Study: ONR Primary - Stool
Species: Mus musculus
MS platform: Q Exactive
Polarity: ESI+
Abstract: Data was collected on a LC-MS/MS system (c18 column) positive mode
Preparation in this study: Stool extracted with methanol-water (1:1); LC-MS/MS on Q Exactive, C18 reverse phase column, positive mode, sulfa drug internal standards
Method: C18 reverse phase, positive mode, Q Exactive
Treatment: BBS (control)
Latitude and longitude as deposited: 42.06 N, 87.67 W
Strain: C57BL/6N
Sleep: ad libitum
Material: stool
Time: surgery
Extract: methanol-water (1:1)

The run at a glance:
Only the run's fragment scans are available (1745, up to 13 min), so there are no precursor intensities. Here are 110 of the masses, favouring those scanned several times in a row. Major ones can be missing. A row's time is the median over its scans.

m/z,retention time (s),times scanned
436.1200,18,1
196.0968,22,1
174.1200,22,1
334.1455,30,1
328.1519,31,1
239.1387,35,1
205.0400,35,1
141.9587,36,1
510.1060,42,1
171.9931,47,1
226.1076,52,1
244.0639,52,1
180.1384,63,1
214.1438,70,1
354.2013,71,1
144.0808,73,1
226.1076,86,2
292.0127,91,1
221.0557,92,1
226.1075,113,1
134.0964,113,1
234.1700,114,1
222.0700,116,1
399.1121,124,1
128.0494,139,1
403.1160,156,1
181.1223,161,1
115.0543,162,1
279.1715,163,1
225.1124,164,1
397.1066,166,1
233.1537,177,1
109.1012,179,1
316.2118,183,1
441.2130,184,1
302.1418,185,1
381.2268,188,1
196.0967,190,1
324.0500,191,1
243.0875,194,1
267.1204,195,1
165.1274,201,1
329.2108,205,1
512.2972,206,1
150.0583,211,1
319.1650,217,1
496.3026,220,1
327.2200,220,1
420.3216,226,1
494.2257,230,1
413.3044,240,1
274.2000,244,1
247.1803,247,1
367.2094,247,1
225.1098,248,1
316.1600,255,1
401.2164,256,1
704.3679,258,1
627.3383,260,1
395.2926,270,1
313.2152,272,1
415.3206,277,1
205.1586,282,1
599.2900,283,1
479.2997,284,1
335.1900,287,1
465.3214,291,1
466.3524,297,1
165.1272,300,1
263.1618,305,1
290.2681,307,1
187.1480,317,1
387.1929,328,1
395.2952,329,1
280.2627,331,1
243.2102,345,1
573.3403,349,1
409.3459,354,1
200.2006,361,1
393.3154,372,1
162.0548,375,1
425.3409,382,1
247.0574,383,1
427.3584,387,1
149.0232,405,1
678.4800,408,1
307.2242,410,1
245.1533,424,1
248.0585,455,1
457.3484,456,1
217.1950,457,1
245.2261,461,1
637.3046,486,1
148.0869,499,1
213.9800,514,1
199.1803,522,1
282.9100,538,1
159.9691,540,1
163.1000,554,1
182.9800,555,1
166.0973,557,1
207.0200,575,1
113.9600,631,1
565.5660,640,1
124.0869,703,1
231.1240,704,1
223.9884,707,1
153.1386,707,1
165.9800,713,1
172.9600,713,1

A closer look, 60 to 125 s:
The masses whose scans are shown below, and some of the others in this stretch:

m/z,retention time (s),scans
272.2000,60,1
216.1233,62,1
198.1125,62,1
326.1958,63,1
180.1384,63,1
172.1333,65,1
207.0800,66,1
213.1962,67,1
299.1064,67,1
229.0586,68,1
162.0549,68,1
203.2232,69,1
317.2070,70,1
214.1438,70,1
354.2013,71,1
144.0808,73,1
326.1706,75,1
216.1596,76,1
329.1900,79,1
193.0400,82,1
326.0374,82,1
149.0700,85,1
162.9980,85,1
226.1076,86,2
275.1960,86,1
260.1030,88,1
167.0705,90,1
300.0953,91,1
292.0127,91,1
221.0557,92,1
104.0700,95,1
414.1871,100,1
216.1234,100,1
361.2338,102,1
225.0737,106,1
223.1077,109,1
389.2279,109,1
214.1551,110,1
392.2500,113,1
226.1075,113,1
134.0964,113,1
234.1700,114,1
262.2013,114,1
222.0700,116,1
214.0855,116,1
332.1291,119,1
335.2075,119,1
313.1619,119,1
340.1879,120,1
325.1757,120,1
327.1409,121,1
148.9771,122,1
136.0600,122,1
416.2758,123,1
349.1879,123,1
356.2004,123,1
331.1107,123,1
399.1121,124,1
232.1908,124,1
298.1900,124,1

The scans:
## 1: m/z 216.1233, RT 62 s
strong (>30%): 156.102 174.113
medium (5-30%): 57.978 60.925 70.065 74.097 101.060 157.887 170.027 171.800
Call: Likely formula C10H17NO4 ([M+H]+, ion C10H18NO4+).
Annotated peaks:
- 70.065 = C4H8N+
- 74.097 = C4H12N+
- 101.060 = C5H9O2+
- 156.102 = C8H14NO2+
- 174.113 = C8H16NO3+

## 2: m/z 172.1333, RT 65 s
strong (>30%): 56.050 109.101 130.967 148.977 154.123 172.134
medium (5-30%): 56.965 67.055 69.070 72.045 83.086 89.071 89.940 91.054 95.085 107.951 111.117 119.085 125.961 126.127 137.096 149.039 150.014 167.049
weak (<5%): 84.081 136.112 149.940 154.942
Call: Tentatively gabapentin, NCC1(CC(=O)O)CCCCC1 (C9H17NO2, [M+H]+).
Annotated peaks:
- 56.050 = C3H6N+
- 67.055 = C5H7+
- 69.070 = C5H9+
- 72.045 = C3H6NO+
- 83.086 = C6H11+
- 84.081 = C5H10N+
- 91.054 = C7H7+
- 95.085 = C7H11+
- 109.101 = C8H13+
- 111.117 = C8H15+
- 119.085 = C9H11+
- 126.127 = C8H16N+
- 136.112 = C9H14N+
- 137.096 = C9H13O+
- 154.123 = C9H16NO+
- 172.134 = C9H18NO2+ (precursor)
Ranked candidates for C9H17NO2 [M+H]+:
- gabapentin, NCC1(CC(=O)O)CCCCC1: 56%
- other: 44%

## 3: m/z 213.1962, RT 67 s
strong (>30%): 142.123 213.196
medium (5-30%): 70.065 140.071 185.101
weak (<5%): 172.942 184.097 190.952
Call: Composition C12H25N2O+; not identified further.
Annotated peaks:
- 70.065 = C4H8N+
- 142.123 = C8H16NO+
- 213.196 = C12H25N2O+ (precursor)

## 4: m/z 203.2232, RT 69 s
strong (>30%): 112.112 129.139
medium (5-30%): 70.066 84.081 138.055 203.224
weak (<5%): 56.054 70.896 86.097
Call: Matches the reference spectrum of Spermine. Formula C10H26N4, ion [M+H]+, structure NCCCNCCCCNCCCN. (Organic nitrogen compounds > Organonitrogen compounds).
Annotated peaks:
- 70.066 = C4H8N+
- 84.081 = C5H10N+
- 129.139 = C7H17N2+ (*CCCCNCCCN)
- 203.224 = C10H27N4+ (precursor)

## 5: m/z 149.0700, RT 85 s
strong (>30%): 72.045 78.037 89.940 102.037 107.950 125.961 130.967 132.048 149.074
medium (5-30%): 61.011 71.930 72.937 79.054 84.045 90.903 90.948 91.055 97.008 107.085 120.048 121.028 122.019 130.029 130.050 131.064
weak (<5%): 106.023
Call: By mass alone: 91.055 C7H7+, 84.045 C4H6NO+, 79.054 C6H7+, 72.045 C3H6NO+.

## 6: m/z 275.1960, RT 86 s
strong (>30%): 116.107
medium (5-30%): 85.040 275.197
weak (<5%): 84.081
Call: Ion formula probably C13H27N2O4+. Likely class: Carboxylic acids and derivatives.
Annotated peaks:
- 84.081 = C5H10N+
- 85.040 = C3H5N2O+
- 116.107 = C6H14NO+
- 275.197 = C13H27N2O4+ (precursor)
Ranked candidates for C13H26N2O4 [M+H]+:
- 3,5-bis(butoxymethyl)-1,3,5-oxadiazinan-4-one, CCCCOCN1COCN(COCCCC)C1=O: 11%
- CCN(CCO)C(C)C(=O)NC(CC(C)C)C(=O)O: 4%
- other: 85%

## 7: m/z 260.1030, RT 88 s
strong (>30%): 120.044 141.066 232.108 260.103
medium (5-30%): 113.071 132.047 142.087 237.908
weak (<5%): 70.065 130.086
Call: Ion formula probably C13H14N3O3+.
Annotated peaks:
- 70.065 = C4H8N+
- 113.071 = C5H9N2O+
- 120.044 = C7H6NO+
- 141.066 = C6H9N2O2+
- 232.108 = C12H14N3O2+
- 260.103 = C13H14N3O3+ (precursor)

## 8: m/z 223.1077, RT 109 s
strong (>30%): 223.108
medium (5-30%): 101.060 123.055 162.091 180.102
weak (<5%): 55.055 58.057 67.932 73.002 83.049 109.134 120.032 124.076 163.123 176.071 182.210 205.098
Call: Tentatively 5-(3-carbamoylpyridin-1-ium-1-yl)pentanoic acid, NC(=O)c1ccc[n+](CCCCC(=O)O)c1 (C11H15N2O3, [M]+).
Annotated peaks:
- 55.055 = C4H7+
- 83.049 = C5H7O+
- 101.060 = C5H9O2+
- 123.055 = C6H7N2O+
- 124.076 = C7H10NO+
- 162.091 = C10H12NO+
- 176.071 = C10H10NO2+
- 180.102 = C10H14NO2+
- 205.098 = C11H13N2O2+
- 223.108 = C11H15N2O3+ (precursor)
Ranked candidates for C11H15N2O3 [M]+:
- 5-(3-carbamoylpyridin-1-ium-1-yl)pentanoic acid, NC(=O)c1ccc[n+](CCCCC(=O)O)c1: 69%
- other: 31%

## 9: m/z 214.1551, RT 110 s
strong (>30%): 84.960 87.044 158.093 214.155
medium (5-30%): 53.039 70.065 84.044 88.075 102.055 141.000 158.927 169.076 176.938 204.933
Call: Ion formula probably C10H20N3O2+. Another ion of the same compound would help confirm this.
Annotated peaks:
- 53.039 = C4H5+
- 70.065 = C4H8N+
- 84.044 = C4H6NO+
- 87.044 = C4H7O2+
- 88.075 = C4H10NO+
- 102.055 = C4H8NO2+
- 158.093 = C6H12N3O2+
- 214.155 = C10H20N3O2+ (precursor)

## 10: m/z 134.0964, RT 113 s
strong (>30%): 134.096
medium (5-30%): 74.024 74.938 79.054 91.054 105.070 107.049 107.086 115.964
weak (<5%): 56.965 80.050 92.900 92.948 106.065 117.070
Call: Composition C9H12N+; not identified further.
Annotated peaks:
- 79.054 = C6H7+
- 80.050 = C5H6N+
- 91.054 = C7H7+
- 105.070 = C8H9+
- 106.065 = C7H8N+
- 107.086 = C8H11+
- 117.070 = C9H9+
- 134.096 = C9H12N+ (precursor)
Ranked candidates:
- Tetrahydroisoquinoline, c1ccc2c(c1)CCNC2 as [M+H]+: 25%
- 4-Hydroxyamphetamine, CC(N)Cc1ccc(O)cc1 as [M+H-H2O]+: 7%
- other: 68%

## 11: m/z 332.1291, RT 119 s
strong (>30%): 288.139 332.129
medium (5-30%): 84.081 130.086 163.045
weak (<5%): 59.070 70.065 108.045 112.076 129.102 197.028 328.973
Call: Ion formula probably C16H23NNaO3S+. Another ion of the same compound would help confirm this.
Annotated peaks:
- 70.065 = C4H8N+
- 84.081 = C5H10N+
- 108.045 = C6H6NO+
- 112.076 = C6H10NO+
- 130.086 = C6H12NO2+
- 163.045 = C9H9NS+•
- 288.139 = C15H23NNaOS+
- 332.129 = C16H23NNaO3S+ (precursor)

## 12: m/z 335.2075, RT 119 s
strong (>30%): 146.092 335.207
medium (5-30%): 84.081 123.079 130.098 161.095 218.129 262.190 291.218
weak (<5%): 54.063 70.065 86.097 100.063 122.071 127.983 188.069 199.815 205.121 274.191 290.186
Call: Likely formula C17H26N4O3 ([M+H]+, ion C17H27N4O3+). This scan alone may not settle the call.
Annotated peaks:
- 70.065 = C4H8N+
- 84.081 = C5H10N+
- 86.097 = C5H12N+
- 122.071 = C6H8N3+
- 123.079 = C6H9N3+•
- 130.098 = C5H12N3O+
- 146.092 = C5H12N3O2+
- 161.095 = C9H11N3+•
- 188.069 = C9H8N4O+•
- 205.121 = C11H15N3O+•
- 218.129 = C12H16N3O+
- 274.191 = C16H24N3O+
- 290.186 = C16H24N3O2+
- 291.218 = C16H27N4O+
- 335.207 = C17H27N4O3+ (precursor)

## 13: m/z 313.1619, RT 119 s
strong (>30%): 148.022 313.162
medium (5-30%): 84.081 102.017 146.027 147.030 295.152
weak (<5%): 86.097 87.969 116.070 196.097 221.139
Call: Neutral losses: H2O to 295.152. By mass alone: 116.070 C5H10NO2+, 86.097 C5H12N+, 84.081 C5H10N+.

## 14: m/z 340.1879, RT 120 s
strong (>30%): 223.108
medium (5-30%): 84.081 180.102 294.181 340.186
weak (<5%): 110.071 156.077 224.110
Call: Ion formula probably C16H26N3O5+.
Annotated peaks:
- 84.081 = C5H10N+
- 110.071 = C5H8N3+
- 156.077 = C6H10N3O2+
- 180.102 = C10H14NO2+
- 223.108 = C11H15N2O3+
- 294.181 = C15H24N3O3+
- 340.186 = C16H26N3O5+ (precursor)

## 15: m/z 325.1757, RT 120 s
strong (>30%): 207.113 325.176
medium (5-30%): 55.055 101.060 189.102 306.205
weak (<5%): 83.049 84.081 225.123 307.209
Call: Ion formula probably C16H25N2O5+. This scan alone may not settle the call.
Annotated peaks:
- 55.055 = C4H7+
- 83.049 = C5H7O+
- 84.081 = C5H10N+
- 101.060 = C5H9O2+
- 189.102 = C11H13N2O+
- 207.113 = C11H15N2O2+
- 225.123 = C11H17N2O3+
- 325.176 = C16H25N2O5+ (precursor)

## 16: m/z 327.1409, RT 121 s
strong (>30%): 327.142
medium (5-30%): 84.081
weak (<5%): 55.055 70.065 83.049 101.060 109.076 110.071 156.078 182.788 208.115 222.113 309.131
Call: Neutral losses: H2O to 309.131. Formula candidates: C12H19N6O5+, score 0.83. If right, neutral C12H18N6O5, [M+H]+. Under C12H19N6O5+: assigned ions: 309.131 C12H17N6O4+, 156.078 C6H10N3O2+, 110.071 C5H8N3+, 109.076 C6H9N2+, 101.060 C5H9O2+, 84.081 C5H10N+, 83.049 C5H7O+, 70.065 C4H8N+, 55.055 C4H7+.

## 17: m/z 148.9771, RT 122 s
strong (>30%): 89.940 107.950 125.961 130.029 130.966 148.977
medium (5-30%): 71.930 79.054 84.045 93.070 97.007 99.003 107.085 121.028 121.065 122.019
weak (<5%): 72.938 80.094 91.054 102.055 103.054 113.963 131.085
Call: Likely iron adduct ion: FeC2H7NO3+.

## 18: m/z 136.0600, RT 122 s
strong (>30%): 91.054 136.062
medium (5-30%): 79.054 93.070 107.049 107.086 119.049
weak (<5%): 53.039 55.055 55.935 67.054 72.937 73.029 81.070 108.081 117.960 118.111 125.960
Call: Ion formula probably C4H10NO4+. Possibly formed in the source.

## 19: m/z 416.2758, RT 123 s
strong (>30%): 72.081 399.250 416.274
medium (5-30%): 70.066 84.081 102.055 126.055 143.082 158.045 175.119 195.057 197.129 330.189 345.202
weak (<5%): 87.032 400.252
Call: Neutral losses: NH3 to 399.250. Formula candidates: C20H38N3O6+, score 0.86. If right, neutral C20H37N3O6, [M+H]+. Under C20H38N3O6+: assigned product ions: 399.250 C20H35N2O6+, 345.202 C16H29N2O6+, 197.129 C10H17N2O2+, 158.045 C6H8NO4+, 143.082 C6H11N2O2+, 126.055 C6H8NO2+, 102.055 C4H8NO2+, 84.081 C5H10N+, 72.081 C4H10N+, 70.066 C4H8N+.

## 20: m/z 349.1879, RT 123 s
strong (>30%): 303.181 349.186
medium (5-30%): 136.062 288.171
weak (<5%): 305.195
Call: By mass alone: 136.062 C5H6N5+. Formula candidates: C17H25N4O4+, score 0.14.

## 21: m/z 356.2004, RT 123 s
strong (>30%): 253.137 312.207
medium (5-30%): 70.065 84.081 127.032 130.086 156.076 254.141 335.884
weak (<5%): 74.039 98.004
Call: By mass alone: 156.076 C6H10N3O2+, 84.081 C5H10N+, 70.065 C4H8N+.

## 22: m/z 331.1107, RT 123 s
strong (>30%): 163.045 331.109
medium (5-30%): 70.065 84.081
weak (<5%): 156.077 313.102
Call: Formula candidates: C17H19N2O3S+, score 0.71. If right, neutral C17H18N2O3S, [M+H]+. Under C17H19N2O3S+: assigned product ions: 313.102 C17H17N2O2S+, 84.081 C5H10N+, 70.065 C4H8N+.

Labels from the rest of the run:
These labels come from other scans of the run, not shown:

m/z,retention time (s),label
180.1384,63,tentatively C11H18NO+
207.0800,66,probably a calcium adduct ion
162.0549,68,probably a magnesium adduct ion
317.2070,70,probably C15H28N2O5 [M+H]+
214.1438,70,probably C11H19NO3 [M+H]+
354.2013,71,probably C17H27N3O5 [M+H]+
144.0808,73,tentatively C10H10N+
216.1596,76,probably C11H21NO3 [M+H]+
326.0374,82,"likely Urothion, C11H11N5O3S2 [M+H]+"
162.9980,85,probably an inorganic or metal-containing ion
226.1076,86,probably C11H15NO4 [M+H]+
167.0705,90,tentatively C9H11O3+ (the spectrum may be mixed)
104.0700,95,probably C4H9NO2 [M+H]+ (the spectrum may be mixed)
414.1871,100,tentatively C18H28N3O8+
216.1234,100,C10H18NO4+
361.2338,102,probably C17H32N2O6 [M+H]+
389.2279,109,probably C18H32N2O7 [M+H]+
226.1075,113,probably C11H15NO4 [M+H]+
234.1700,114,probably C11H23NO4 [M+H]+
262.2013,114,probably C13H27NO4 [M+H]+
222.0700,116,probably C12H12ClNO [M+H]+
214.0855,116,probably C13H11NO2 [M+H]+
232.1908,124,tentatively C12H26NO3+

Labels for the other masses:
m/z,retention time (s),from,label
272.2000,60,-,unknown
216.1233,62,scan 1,probably C10H17NO4 [M+H]+
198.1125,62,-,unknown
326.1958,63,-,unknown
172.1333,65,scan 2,"tentatively gabapentin, C9H17NO2 [M+H]+"
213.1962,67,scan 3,C12H25N2O+
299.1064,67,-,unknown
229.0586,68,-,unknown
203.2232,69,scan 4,"putatively Spermine, C10H26N4 [M+H]+"
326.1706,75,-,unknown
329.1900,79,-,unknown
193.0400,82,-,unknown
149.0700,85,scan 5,unknown
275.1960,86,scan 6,tentatively C13H27N2O4+
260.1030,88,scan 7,tentatively C13H14N3O3+
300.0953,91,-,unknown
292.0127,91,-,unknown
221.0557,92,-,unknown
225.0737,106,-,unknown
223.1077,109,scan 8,"tentatively 5-(3-carbamoylpyridin-1-ium-1-yl)pentanoic acid, C11H15N2O3 [M]+"
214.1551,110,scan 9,tentatively C10H20N3O2+
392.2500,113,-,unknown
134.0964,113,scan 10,C9H12N+
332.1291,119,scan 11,tentatively C16H23NNaO3S+
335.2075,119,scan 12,probably C17H26N4O3 [M+H]+
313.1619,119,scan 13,unknown
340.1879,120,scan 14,tentatively C16H26N3O5+
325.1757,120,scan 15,tentatively C16H25N2O5+
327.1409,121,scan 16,unknown
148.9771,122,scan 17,probably an iron adduct ion
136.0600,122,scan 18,tentatively C4H10NO4+
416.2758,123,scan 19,unknown
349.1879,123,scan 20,unknown
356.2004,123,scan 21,unknown
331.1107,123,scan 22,unknown
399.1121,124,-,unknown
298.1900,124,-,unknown